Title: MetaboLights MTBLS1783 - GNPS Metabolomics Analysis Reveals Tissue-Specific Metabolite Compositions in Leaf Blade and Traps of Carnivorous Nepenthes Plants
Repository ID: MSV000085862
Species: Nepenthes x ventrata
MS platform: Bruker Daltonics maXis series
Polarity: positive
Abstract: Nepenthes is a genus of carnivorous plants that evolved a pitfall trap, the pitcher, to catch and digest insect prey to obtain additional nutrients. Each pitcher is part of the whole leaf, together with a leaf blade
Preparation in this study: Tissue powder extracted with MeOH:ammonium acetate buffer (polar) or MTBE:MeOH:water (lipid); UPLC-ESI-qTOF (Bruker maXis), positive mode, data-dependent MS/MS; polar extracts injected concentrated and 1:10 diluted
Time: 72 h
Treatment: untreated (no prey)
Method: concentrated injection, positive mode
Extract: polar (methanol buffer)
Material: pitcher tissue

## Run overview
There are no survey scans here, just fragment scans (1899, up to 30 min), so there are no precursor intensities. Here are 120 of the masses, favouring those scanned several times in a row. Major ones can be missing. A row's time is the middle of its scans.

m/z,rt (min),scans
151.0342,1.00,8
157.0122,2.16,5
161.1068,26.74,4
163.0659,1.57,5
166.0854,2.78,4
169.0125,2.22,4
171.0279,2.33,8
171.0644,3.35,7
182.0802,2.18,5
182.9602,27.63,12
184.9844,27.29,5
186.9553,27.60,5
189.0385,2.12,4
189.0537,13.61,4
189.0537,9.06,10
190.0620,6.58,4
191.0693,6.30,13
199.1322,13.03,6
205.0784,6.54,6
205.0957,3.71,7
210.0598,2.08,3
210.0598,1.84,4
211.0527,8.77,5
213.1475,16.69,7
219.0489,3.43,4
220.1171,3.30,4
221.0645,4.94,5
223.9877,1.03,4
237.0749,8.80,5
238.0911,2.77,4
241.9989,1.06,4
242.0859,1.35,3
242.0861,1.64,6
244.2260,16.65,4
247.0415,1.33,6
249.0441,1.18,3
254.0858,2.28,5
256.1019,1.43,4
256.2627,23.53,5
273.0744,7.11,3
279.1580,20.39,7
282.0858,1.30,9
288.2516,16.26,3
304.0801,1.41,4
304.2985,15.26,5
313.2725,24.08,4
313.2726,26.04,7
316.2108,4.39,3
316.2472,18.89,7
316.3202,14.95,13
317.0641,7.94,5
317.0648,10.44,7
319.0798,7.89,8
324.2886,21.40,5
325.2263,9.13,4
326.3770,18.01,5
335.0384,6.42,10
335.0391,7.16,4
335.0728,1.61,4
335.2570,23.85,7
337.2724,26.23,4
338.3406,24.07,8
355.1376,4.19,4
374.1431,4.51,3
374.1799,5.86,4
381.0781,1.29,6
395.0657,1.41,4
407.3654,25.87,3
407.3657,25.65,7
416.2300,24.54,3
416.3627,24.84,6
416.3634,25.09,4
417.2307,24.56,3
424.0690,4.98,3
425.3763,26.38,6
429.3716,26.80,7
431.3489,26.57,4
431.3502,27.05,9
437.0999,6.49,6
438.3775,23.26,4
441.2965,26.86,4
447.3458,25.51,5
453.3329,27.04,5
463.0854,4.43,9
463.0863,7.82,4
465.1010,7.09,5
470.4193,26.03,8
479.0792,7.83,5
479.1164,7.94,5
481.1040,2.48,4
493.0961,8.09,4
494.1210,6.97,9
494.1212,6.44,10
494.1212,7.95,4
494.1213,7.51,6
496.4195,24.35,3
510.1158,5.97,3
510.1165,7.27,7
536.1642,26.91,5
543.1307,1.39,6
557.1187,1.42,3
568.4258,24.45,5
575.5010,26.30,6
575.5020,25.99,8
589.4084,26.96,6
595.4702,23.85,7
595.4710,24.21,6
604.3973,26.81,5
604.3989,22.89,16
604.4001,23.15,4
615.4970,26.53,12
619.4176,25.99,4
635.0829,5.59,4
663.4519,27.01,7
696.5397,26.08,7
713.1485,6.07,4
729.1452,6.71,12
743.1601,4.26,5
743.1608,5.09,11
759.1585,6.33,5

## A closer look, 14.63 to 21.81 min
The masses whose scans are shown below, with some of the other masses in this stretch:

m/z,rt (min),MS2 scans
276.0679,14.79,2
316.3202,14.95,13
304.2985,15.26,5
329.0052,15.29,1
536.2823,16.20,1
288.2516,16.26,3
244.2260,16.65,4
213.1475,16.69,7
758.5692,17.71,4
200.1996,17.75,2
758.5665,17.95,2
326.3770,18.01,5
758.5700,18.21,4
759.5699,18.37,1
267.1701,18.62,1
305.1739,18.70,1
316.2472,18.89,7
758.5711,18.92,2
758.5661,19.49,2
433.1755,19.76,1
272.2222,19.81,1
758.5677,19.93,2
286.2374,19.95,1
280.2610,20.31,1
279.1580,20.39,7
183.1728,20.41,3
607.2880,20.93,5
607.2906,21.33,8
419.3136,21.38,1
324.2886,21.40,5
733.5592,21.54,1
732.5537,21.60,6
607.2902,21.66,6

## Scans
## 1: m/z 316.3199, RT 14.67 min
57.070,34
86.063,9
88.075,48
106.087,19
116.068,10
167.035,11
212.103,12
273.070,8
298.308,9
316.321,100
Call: Ion C19H42NO2+, likely [M+H]+ of C19H41NO2; structure open.
Structure candidates, most likely first: 0.42 2-[2-hydroxyethyl(pentadecyl)amino]ethanol, CCCCCCCCCCCCCCCN(CCO)CCO as [M+H]+; 0.17 FA 19:0, CCCCCCCCCCCCCCCCCCC(=O)O as [M+NH4]+; 0.07 Methyl stearate, CCCCCCCCCCCCCCCCCC(=O)OC as [M+NH4]+; 0.34 none of these
Fragment ions: m/z 316.321 C19H42NO2+ (precursor); m/z 298.308 C19H40NO+; m/z 106.087 C4H12NO2+; m/z 88.075 C4H10NO+; m/z 57.070 C4H9+

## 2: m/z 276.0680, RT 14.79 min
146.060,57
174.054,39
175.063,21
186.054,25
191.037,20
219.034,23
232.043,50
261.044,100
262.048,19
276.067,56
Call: Tentative composition C14H14NO3S+.
Fragment ions: m/z 276.067 C14H14NO3S+ (precursor); m/z 261.044 C13H11NO3S+•; m/z 232.043 C12H10NO2S+; m/z 219.034 C11H9NO2S+•; m/z 186.054 C11H8NO2+; m/z 175.063 C10H9NO2+•; m/z 174.054 C10H8NO2+; m/z 146.060 C9H8NO+

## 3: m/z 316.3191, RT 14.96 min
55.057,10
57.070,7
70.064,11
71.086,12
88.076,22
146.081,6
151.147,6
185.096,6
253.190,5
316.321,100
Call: Ion C19H42NO2+, likely [M+H]+ of C19H41NO2; structure open.
Structure candidates, most likely first: 0.34 2-[2-hydroxyethyl(pentadecyl)amino]ethanol, CCCCCCCCCCCCCCCN(CCO)CCO as [M+H]+; 0.13 FA 19:0, CCCCCCCCCCCCCCCCCCC(=O)O as [M+NH4]+; 0.11 Methyl stearate, CCCCCCCCCCCCCCCCCC(=O)OC as [M+NH4]+; 0.42 none of these
Fragment ions: m/z 316.321 C19H42NO2+ (precursor); m/z 151.147 C11H19+; m/z 88.076 C4H10NO+; m/z 71.086 C5H11+; m/z 70.064 C4H8N+; m/z 57.070 C4H9+

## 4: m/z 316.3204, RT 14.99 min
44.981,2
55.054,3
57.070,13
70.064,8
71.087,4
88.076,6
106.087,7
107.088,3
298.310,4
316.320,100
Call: Composition C19H42NO2+; not identified further.
Fragment ions: m/z 316.320 C19H42NO2+ (precursor); m/z 298.310 C19H40NO+; m/z 57.070 C4H9+; m/z 55.054 C4H7+

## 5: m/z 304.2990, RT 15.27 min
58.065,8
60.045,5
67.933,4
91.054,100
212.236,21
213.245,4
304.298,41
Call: Benzododecinium, CCCCCCCCCCCC[N+](C)(C)Cc1ccccc1 or a close isomer (C21H38N, [M]+). Likely class: Benzene and substituted derivatives.
Fragment ions: m/z 304.298 C21H38N+ (precursor); m/z 212.236 C14H30N+; m/z 91.054 C7H7+; m/z 58.065 C3H8N+

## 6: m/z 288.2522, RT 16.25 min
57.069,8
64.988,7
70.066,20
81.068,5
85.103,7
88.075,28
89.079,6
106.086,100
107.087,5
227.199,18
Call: Level 2: Lauryl diethanolamide | C16H33NO3 | [M+H]+ | CCCCCCCCCCCC(=O)N(CCO)CCO The spectrum does not place double bonds or branches. (Lipids and lipid-like molecules / Fatty Acyls).
Fragment ions: m/z 106.086 C4H12NO2+; m/z 88.075 C4H10NO+

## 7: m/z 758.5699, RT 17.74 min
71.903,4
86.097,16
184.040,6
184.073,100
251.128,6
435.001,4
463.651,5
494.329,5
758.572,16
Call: Level 3: PC 34:2 | C42H80NO8P | [M+H]+. Only the total of carbons and double bonds is known.
Fragment ions: m/z 758.572 C42H81NO8P+ (precursor); m/z 251.128 C14H19O4+; m/z 184.073 C5H15NO4P+; m/z 184.040 C11H6NO2+; m/z 86.097 C5H12N+

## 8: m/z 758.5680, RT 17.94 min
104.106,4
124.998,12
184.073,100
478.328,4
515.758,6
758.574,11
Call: Fragments are those of a phosphatidylcholine. Mass fits PC 34:2, C42H80NO8P, as [M+H]+.
Fragment ions: m/z 758.574 C42H81NO8P+ (precursor); m/z 478.328 C24H49NO6P+; m/z 184.073 C5H15NO4P+; m/z 104.106 C5H14NO+

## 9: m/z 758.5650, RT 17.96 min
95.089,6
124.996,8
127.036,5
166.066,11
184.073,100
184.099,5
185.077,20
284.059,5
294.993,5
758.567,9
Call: Level 3: PC 34:2 | C42H80NO8P | [M+H]+.
Fragment ions: m/z 758.567 C42H81NO8P+ (precursor); m/z 184.073 C5H15NO4P+

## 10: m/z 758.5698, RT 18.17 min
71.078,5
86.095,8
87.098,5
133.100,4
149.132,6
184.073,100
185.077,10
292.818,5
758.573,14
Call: Level 3: PC 34:2 | C42H80NO8P | [M+H]+. Sum composition; the individual chains are not resolved.
Fragment ions: m/z 758.573 C42H81NO8P+ (precursor); m/z 184.073 C5H15NO4P+; m/z 149.132 C11H17+

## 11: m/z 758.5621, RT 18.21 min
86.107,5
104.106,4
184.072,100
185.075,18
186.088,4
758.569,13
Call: phosphatidylcholine; PC 34:2; C42H80NO8P; [M+H]+.
Fragment ions: m/z 758.569 C42H81NO8P+ (precursor); m/z 186.088 C5H17NO4P+; m/z 184.072 C5H15NO4P+; m/z 104.106 C5H14NO+

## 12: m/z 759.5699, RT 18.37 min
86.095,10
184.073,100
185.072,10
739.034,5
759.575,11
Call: A weak lead: PC 34:2, C42H80NO8P, [M+H]+. The selected precursor is its M+1 isotope peak.

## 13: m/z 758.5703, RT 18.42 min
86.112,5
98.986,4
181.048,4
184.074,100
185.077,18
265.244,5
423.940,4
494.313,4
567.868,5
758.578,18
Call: PC 34:2, C42H80NO8P, [M+H]+; phosphatidylcholine by its class-specific fragments.
Fragment ions: m/z 184.074 C5H15NO4P+; m/z 181.048 C9H9O4+

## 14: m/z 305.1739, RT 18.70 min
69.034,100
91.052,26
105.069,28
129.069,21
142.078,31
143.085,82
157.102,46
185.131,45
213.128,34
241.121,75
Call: Composition C18H25O4+; not identified further.
Fragment ions: m/z 241.121 C16H17O2+; m/z 185.131 C14H17+; m/z 157.102 C12H13+; m/z 143.085 C11H11+; m/z 142.078 C11H10+•; m/z 129.069 C10H9+; m/z 105.069 C8H9+; m/z 69.034 C4H5O+

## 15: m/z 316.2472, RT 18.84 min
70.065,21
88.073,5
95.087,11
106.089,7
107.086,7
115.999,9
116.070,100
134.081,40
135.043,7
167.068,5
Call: Composition C17H34NO4+; not identified further. Likely class: Fatty Acyls.
Fragment ions: m/z 135.043 C8H7O2+; m/z 134.081 C5H12NO3+; m/z 116.070 C5H10NO2+; m/z 70.065 C4H8N+

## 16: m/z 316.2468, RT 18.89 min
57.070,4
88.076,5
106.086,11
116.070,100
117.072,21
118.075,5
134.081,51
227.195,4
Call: Composition C17H34NO4+; not identified further. Likely class: Fatty Acyls.
Fragment ions: m/z 134.081 C5H12NO3+; m/z 116.070 C5H10NO2+; m/z 106.086 C4H12NO2+; m/z 88.076 C4H10NO+; m/z 57.070 C4H9+

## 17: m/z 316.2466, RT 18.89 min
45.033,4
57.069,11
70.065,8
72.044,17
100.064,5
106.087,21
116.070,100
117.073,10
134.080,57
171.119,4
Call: Composition C17H34NO4+; not identified further. Likely class: Fatty Acyls.
Fragment ions: m/z 134.080 C5H12NO3+; m/z 116.070 C5H10NO2+; m/z 106.087 C4H12NO2+; m/z 72.044 C3H6NO+; m/z 70.065 C4H8N+; m/z 57.069 C4H9+; m/z 45.033 C2H5O+

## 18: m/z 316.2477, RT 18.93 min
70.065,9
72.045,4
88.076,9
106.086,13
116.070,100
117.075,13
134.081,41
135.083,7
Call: Composition C17H34NO4+; not identified further. Likely class: Fatty Acyls.
Fragment ions: m/z 134.081 C5H12NO3+; m/z 116.070 C5H10NO2+; m/z 106.086 C4H12NO2+; m/z 88.076 C4H10NO+; m/z 72.045 C3H6NO+; m/z 70.065 C4H8N+

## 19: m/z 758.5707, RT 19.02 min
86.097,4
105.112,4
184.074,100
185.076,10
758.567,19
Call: Likely the lipid PC 34:2 (C42H80NO8P, [M+H]+). This scan alone may not settle the call.
Fragment ions: m/z 758.567 C42H81NO8P+ (precursor); m/z 184.074 C5H15NO4P+

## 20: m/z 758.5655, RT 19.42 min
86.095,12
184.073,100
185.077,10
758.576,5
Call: PC 34:2, C42H80NO8P, [M+H]+; phosphatidylcholine by its class-specific fragments.
Fragment ions: m/z 758.576 C42H81NO8P+ (precursor); m/z 184.073 C5H15NO4P+

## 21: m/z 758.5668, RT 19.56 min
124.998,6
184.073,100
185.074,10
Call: Fragments are those of a phosphatidylcholine. Mass fits PC 34:2, C42H80NO8P, as [M+H]+.
Fragment ions: m/z 184.073 C5H15NO4P+

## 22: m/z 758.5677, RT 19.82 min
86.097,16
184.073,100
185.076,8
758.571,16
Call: PC 34:2, C42H80NO8P, [M+H]+; phosphatidylcholine by its class-specific fragments.
Fragment ions: m/z 758.571 C42H81NO8P+ (precursor); m/z 184.073 C5H15NO4P+; m/z 86.097 C5H12N+

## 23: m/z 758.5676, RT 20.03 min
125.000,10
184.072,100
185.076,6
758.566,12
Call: phosphatidylcholine; PC 34:2; C42H80NO8P; [M+H]+.
Fragment ions: m/z 758.566 C42H81NO8P+ (precursor); m/z 184.072 C5H15NO4P+; m/z 125.000 C2H6O4P+

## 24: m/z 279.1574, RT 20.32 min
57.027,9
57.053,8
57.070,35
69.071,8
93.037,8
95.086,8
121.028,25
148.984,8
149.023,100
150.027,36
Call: Ion C16H23O4+, likely [M+H]+ of C16H22O4; structure open. Likely class: Benzene and substituted derivatives.
Structure candidates for C16H22O4 [M+H]+, most likely first: 0.10 Diisobutyl phthalate, CC(C)COC(=O)c1ccccc1C(=O)OCC(C)C; 0.09 Dibutyl phthalate, CCCCOC(=O)c1ccccc1C(=O)OCCCC; 0.03 Octyl hydrogen phthalate, CCCCCCCCOC(=O)c1ccccc1C(=O)O; 0.78 none of these
Fragment ions: m/z 149.023 C8H5O3+; m/z 121.028 C7H5O2+; m/z 95.086 C7H11+; m/z 69.071 C5H9+; m/z 57.070 C4H9+

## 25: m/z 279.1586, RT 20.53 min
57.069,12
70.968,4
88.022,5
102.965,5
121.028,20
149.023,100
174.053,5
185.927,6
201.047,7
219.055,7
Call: Ion C16H23O4+, likely [M+H]+ of C16H22O4; structure open. Likely class: Benzene and substituted derivatives. This scan alone may not settle the call.
Structure candidates for C16H22O4 [M+H]+, most likely first: 0.35 Dibutyl phthalate, CCCCOC(=O)c1ccccc1C(=O)OCCCC; 0.11 Diisobutyl phthalate, CC(C)COC(=O)c1ccccc1C(=O)OCC(C)C; 0.04 MEHP, CCCCC(CC)COC(=O)c1ccccc1C(=O)O; 0.03 Octyl hydrogen phthalate, CCCCCCCCOC(=O)c1ccccc1C(=O)O; 0.47 none of these
Fragment ions: m/z 149.023 C8H5O3+; m/z 121.028 C7H5O2+; m/z 57.069 C4H9+

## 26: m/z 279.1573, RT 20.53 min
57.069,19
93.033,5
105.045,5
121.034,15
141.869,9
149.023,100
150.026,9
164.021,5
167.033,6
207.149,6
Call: Ion C16H23O4+, likely [M+H]+ of C16H22O4; structure open. Likely class: Benzene and substituted derivatives. This scan alone may not settle the call.
Structure candidates for C16H22O4 [M+H]+, most likely first: 0.22 Dibutyl phthalate, CCCCOC(=O)c1ccccc1C(=O)OCCCC; 0.08 Diisobutyl phthalate, CC(C)COC(=O)c1ccccc1C(=O)OCC(C)C; 0.04 Octyl hydrogen phthalate, CCCCCCCCOC(=O)c1ccccc1C(=O)O; 0.03 Butyl isobutyl phthalate, CCCCOC(=O)c1ccccc1C(=O)OCC(C)C; 0.63 none of these
Fragment ions: m/z 167.033 C8H7O4+; m/z 149.023 C8H5O3+; m/z 93.033 C6H5O+; m/z 57.069 C4H9+

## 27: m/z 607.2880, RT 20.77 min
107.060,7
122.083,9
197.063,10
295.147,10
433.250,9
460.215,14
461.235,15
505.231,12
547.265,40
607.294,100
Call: Composition C36H39N4O5+; not identified further. This scan alone may not settle the call.

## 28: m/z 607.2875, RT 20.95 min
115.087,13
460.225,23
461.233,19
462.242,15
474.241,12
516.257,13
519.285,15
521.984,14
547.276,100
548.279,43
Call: Tentative composition C36H39N4O5+.

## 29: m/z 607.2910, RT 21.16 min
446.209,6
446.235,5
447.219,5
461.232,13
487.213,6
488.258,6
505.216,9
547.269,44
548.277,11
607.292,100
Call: Tentative composition C36H39N4O5+. This scan alone may not settle the call.
Fragment ions: m/z 607.292 C36H39N4O5+ (precursor); m/z 547.269 C34H35N4O3+; m/z 505.216 C35H27N3O+•; m/z 488.258 C34H34NO2+; m/z 487.213 C31H27N4O2+; m/z 461.232 C30H29N4O+; m/z 446.235 C31H30N2O+•

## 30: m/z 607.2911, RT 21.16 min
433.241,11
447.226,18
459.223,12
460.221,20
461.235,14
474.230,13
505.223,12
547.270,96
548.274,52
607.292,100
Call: Tentative composition C36H39N4O5+. This scan alone may not settle the call.
Fragment ions: m/z 607.292 C36H39N4O5+ (precursor); m/z 548.274 C34H36N4O3+•; m/z 547.270 C34H35N4O3+; m/z 505.223 C31H29N4O3+; m/z 474.230 C32H30N2O2+•; m/z 461.235 C32H31NO2+•; m/z 460.221 C27H30N3O4+; m/z 447.226 C27H31N2O4+

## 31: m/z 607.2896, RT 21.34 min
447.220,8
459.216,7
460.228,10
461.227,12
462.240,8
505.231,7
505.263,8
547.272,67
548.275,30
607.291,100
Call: Tentative composition C36H39N4O5+. This scan alone may not settle the call.
Fragment ions: m/z 607.291 C36H39N4O5+ (precursor); m/z 547.272 C34H35N4O3+; m/z 461.227 C27H31N3O4+•; m/z 460.228 C32H30NO2+; m/z 447.220 C31H29NO2+•

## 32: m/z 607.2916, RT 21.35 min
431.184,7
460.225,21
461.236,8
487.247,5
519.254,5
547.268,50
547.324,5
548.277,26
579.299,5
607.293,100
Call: Tentative composition C36H39N4O5+. This scan alone may not settle the call.
Fragment ions: m/z 607.293 C36H39N4O5+ (precursor); m/z 547.268 C34H35N4O3+; m/z 460.225 C32H30NO2+

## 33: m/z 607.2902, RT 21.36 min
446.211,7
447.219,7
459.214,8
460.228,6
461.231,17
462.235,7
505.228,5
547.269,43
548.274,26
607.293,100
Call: Tentative composition C36H39N4O5+. This scan alone may not settle the call.
Fragment ions: m/z 607.293 C36H39N4O5+ (precursor); m/z 548.274 C34H36N4O3+•; m/z 547.269 C34H35N4O3+; m/z 460.228 C32H30NO2+; m/z 459.214 C29H31O5+; m/z 446.211 C31H28NO2+

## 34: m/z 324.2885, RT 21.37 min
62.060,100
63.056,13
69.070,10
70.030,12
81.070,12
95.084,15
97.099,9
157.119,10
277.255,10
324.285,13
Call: N-acylethanolamine; NAE 18:2; C20H37NO2; [M+H]+.
Fragment ions: m/z 324.285 C20H38NO2+ (precursor); m/z 81.070 C6H9+; m/z 69.070 C5H9+; m/z 62.060 C2H8NO+

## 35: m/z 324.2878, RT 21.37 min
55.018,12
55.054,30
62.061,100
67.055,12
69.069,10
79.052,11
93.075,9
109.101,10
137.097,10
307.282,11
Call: NAE 18:2, C20H37NO2, [M+H]+; N-acylethanolamine by its class-specific fragments.
Fragment ions: m/z 137.097 C9H13O+; m/z 109.101 C8H13+; m/z 69.069 C5H9+; m/z 62.061 C2H8NO+; m/z 55.054 C4H7+; m/z 55.018 C3H3O+

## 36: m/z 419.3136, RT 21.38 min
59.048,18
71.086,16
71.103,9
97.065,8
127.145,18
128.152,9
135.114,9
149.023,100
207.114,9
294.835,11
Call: Ion C26H43O4+, likely [M+H]+ of C26H42O4; structure open. Likely class: Benzene and substituted derivatives.
Structure candidates for C26H42O4 [M+H]+, most likely first: 0.29 Diisononyl phthalate, CC(C)CCCCCCOC(=O)c1ccccc1C(=O)OCCCCCCC(C)C; 0.04 Octyl decyl phthalate, CCCCCCCCCCOC(=O)c1ccccc1C(=O)OCCCCCCCC; 0.04 bis(4,5,5-trimethylhexyl) benzene-1,2-dicarboxylate, CC(CCCOC(=O)c1ccccc1C(=O)OCCCC(C)C(C)(C)C)C(C)(C)C; 0.63 none of these
Fragment ions: m/z 149.023 C8H5O3+; m/z 97.065 C6H9O+; m/z 59.048 C3H7O+

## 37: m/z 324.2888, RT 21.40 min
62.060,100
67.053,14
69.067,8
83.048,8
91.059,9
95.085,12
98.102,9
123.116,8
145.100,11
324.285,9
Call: N-acylethanolamine; NAE 18:2; C20H37NO2; [M+H]+. Double-bond position and branching are not determined.
Fragment ions: m/z 324.285 C20H38NO2+ (precursor); m/z 145.100 C11H13+; m/z 123.116 C9H15+; m/z 95.085 C7H11+; m/z 83.048 C5H7O+; m/z 67.053 C5H7+; m/z 62.060 C2H8NO+

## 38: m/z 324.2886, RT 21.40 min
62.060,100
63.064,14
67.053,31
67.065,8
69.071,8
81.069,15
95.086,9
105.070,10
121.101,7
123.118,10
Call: NAE 18:2, C20H37NO2, [M+H]+; N-acylethanolamine by its class-specific fragments.
Fragment ions: m/z 121.101 C9H13+; m/z 105.070 C8H9+; m/z 95.086 C7H11+; m/z 81.069 C6H9+; m/z 62.060 C2H8NO+

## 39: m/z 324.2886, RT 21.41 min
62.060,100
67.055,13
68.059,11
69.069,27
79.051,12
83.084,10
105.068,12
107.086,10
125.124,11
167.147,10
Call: [M+H]+ of NAE 18:2, C20H37NO2 (rule-based lipid annotation). Double-bond position and branching are not determined.
Fragment ions: m/z 107.086 C8H11+; m/z 83.084 C6H11+; m/z 69.069 C5H9+; m/z 67.055 C5H7+; m/z 62.060 C2H8NO+

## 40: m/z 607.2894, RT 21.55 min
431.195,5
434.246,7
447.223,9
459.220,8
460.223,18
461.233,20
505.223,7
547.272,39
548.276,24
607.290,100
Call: Tentative composition C36H39N4O5+. Likely class: Tetrapyrroles and derivatives.
Structure candidates for C36H38N4O5 [M+H]+, most likely first: 0.19 C=CC1=C(C)c2cc3nc(c4c5[nH]c(cc6[nH]c(cc1n2)c(C)c6CC)c(C)c5C(=O)OC(=O)C4)C(CCCOC(C)=O)C3C; 0.12 C=Cc1c(C)c2cc3nc(c4c5[nH]c(cc6nc(cc1[nH]2)C(C)=C6CC)c(C)c5=C(O)C4C(=O)OC)C(CCC(=O)OC)C=3C; 0.69 none of these
Fragment ions: m/z 607.290 C36H39N4O5+ (precursor); m/z 547.272 C34H35N4O3+; m/z 505.223 C31H29N4O3+; m/z 461.233 C30H29N4O+; m/z 460.223 C27H30N3O4+; m/z 459.220 C32H29NO2+•; m/z 434.246 C31H32NO+; m/z 431.195 C26H27N2O4+

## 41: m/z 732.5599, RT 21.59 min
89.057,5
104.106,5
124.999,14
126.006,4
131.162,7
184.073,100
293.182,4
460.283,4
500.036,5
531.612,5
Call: Ion C39H79N3O7P+, likely [M+NH4]+ of C39H75N2O7P; structure open.
Fragment ions: m/z 460.283 C23H43NO6P+; m/z 184.073 C5H15NO4P+; m/z 124.999 C2H6O4P+; m/z 104.106 C5H14NO+

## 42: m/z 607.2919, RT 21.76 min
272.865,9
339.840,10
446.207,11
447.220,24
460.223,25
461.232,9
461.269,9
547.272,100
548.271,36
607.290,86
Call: Tentative composition C36H39N4O5+. This scan alone may not settle the call.
Fragment ions: m/z 607.290 C36H39N4O5+ (precursor); m/z 547.272 C34H35N4O3+; m/z 461.232 C30H29N4O+; m/z 447.220 C31H29NO2+•; m/z 446.207 C26H28N3O4+

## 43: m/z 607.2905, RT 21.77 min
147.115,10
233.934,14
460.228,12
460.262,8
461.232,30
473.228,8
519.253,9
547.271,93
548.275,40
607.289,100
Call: Tentative composition C36H39N4O5+. This scan alone may not settle the call.
Fragment ions: m/z 607.289 C36H39N4O5+ (precursor); m/z 547.271 C34H35N4O3+; m/z 473.228 C30H33O5+; m/z 461.232 C30H29N4O+; m/z 460.262 C33H34NO+; m/z 460.228 C32H30NO2+

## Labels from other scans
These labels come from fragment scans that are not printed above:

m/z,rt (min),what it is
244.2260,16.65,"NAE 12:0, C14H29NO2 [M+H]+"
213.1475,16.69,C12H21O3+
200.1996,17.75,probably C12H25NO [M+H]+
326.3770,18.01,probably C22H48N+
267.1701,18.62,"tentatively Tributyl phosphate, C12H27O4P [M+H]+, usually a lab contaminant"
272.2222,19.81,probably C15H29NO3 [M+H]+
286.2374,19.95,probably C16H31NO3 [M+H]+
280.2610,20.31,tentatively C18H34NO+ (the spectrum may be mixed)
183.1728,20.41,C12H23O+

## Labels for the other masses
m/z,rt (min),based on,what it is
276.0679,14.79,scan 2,tentatively C14H14NO3S+
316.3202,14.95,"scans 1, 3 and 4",probably C19H41NO2 [M+H]+
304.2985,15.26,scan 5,"Benzododecinium or an isomer, C21H38N [M]+, usually a lab contaminant"
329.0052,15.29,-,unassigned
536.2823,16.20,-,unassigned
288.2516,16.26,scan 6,"putatively Lauryl diethanolamide or an isomer, C16H33NO3 [M+H]+, usually a lab contaminant"
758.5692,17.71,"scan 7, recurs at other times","PC 34:2, C42H80NO8P [M+H]+ (perhaps background, or a peak's tail)"
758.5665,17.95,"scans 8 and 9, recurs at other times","PC 34:2, C42H80NO8P [M+H]+ (perhaps background, or a peak's tail)"
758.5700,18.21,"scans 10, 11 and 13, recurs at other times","PC 34:2, C42H80NO8P [M+H]+ (perhaps background, or a peak's tail)"
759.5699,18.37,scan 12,perhaps an isotope peak of C42H81NO8P+
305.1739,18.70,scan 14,C18H25O4+
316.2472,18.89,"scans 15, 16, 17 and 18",C17H34NO4+
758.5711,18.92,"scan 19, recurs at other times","likely PC 34:2, C42H80NO8P [M+H]+ (perhaps background, or a peak's tail)"
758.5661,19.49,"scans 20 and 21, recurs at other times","PC 34:2, C42H80NO8P [M+H]+ (perhaps background, or a peak's tail)"
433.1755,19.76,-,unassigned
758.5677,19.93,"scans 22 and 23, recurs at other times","PC 34:2, C42H80NO8P [M+H]+ (perhaps background, or a peak's tail)"
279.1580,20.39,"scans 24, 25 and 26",probably C16H22O4 [M+H]+
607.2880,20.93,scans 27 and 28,probably C36H39N4O5+
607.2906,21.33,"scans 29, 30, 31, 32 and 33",tentatively C36H39N4O5+
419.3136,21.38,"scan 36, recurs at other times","probably C26H42O4 [M+H]+ (perhaps background, or a peak's tail)"
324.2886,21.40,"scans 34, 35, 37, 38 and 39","NAE 18:2, C20H37NO2 [M+H]+"
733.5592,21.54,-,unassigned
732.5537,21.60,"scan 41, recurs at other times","probably C39H75N2O7P [M+NH4]+ (perhaps background, or a peak's tail)"
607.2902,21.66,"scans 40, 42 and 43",tentatively C36H39N4O5+